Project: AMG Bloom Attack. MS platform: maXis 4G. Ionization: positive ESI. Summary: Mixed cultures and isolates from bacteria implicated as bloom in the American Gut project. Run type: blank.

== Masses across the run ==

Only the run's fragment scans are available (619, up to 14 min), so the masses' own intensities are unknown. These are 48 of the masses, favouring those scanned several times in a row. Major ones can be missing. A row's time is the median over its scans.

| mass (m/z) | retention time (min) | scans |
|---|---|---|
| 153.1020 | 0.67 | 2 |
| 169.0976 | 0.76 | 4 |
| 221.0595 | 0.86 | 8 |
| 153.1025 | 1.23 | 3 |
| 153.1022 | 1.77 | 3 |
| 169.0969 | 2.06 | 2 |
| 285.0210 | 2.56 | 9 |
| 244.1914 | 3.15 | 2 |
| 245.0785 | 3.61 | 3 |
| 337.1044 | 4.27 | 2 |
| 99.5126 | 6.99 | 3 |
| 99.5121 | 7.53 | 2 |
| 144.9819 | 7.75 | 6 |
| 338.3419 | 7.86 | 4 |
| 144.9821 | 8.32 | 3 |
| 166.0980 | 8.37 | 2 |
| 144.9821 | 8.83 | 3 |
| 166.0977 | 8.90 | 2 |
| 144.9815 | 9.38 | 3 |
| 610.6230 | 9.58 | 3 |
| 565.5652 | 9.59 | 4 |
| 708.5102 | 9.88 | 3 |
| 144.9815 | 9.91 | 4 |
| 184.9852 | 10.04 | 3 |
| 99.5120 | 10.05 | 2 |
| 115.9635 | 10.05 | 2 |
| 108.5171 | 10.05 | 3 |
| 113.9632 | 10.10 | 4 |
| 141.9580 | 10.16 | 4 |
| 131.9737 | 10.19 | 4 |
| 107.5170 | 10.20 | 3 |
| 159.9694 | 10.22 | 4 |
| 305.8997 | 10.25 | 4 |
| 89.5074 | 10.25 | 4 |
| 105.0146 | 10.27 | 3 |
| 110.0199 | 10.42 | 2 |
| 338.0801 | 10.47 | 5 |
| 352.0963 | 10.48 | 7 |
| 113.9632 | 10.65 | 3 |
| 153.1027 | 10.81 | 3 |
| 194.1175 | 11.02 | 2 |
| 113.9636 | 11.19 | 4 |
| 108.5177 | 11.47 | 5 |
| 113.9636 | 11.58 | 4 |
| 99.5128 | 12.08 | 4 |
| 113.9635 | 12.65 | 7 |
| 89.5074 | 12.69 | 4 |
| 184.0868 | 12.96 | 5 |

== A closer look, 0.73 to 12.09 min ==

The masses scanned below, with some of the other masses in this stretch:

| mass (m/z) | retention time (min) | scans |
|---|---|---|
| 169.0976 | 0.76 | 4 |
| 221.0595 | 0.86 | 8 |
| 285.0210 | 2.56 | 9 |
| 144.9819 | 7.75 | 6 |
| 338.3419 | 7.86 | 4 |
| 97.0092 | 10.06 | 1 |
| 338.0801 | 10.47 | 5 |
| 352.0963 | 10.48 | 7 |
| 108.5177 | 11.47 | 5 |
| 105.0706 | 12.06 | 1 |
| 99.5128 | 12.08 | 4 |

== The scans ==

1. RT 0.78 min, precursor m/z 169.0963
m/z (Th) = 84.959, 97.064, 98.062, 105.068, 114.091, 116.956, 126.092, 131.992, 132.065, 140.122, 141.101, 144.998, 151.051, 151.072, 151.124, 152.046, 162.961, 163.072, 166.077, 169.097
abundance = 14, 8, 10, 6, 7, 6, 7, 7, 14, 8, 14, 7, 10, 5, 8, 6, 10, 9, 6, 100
Best ion formula, uncertain: C8H13N2O2+. A better scan would help confirm this.

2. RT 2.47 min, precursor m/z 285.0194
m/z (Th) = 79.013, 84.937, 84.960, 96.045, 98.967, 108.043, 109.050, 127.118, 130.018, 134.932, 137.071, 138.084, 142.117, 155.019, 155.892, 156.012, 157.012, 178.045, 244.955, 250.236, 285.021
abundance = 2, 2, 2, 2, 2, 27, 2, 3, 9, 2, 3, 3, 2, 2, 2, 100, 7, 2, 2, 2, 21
Tentatively Sulfaclozine, Nc1ccc(S(=O)(=O)Nc2cncc(Cl)n2)cc1 (C10H9ClN4O2S, [M+H]+). Likely class: Benzene and substituted derivatives.
Structure candidates for C10H9ClN4O2S [M+H]+, most likely first:
  Sulfaclozine, Nc1ccc(S(=O)(=O)Nc2cncc(Cl)n2)cc1: 56%
  Sulfachloropyridazine, Nc1ccc(S(=O)(=O)Nc2ccc(Cl)nn2)cc1: 36%
  sulfachlorpyrazine, Nc1ccc(S(=O)(=O)Nc2cnc(Cl)cn2)cc1: 3%
  none of these: 5%
Peaks:
  108.043 = C6H6NO+
  156.012 = C6H6NO2S+
  285.021 = C10H10ClN4O2S+ precursor

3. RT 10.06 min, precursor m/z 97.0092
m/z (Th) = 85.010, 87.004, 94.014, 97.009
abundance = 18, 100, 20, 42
Best ion formula, uncertain: C2H3F2O2+.

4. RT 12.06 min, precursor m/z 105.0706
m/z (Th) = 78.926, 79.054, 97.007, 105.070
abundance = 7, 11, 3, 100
The ion is C8H9+. A better scan would help confirm this.
Peaks:
  79.054 = C6H7+ loss of C2H2
  105.070 = C8H9+ precursor

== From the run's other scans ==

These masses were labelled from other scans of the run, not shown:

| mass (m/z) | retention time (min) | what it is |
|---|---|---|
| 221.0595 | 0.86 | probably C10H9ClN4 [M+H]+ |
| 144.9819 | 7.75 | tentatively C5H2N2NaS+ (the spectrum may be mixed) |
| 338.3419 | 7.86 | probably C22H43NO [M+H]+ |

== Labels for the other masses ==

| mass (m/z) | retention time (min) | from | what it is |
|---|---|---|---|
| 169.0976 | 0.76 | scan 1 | tentatively C8H13N2O2+ |
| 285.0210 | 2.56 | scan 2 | tentatively Sulfaclozine, C10H9ClN4O2S [M+H]+, often an added standard |
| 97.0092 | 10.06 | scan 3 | tentatively C2H3F2O2+ |
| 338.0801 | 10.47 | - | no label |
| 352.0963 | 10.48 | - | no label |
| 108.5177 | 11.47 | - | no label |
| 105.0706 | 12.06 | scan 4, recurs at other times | probably C8H9+ (perhaps background, or a peak's tail) |
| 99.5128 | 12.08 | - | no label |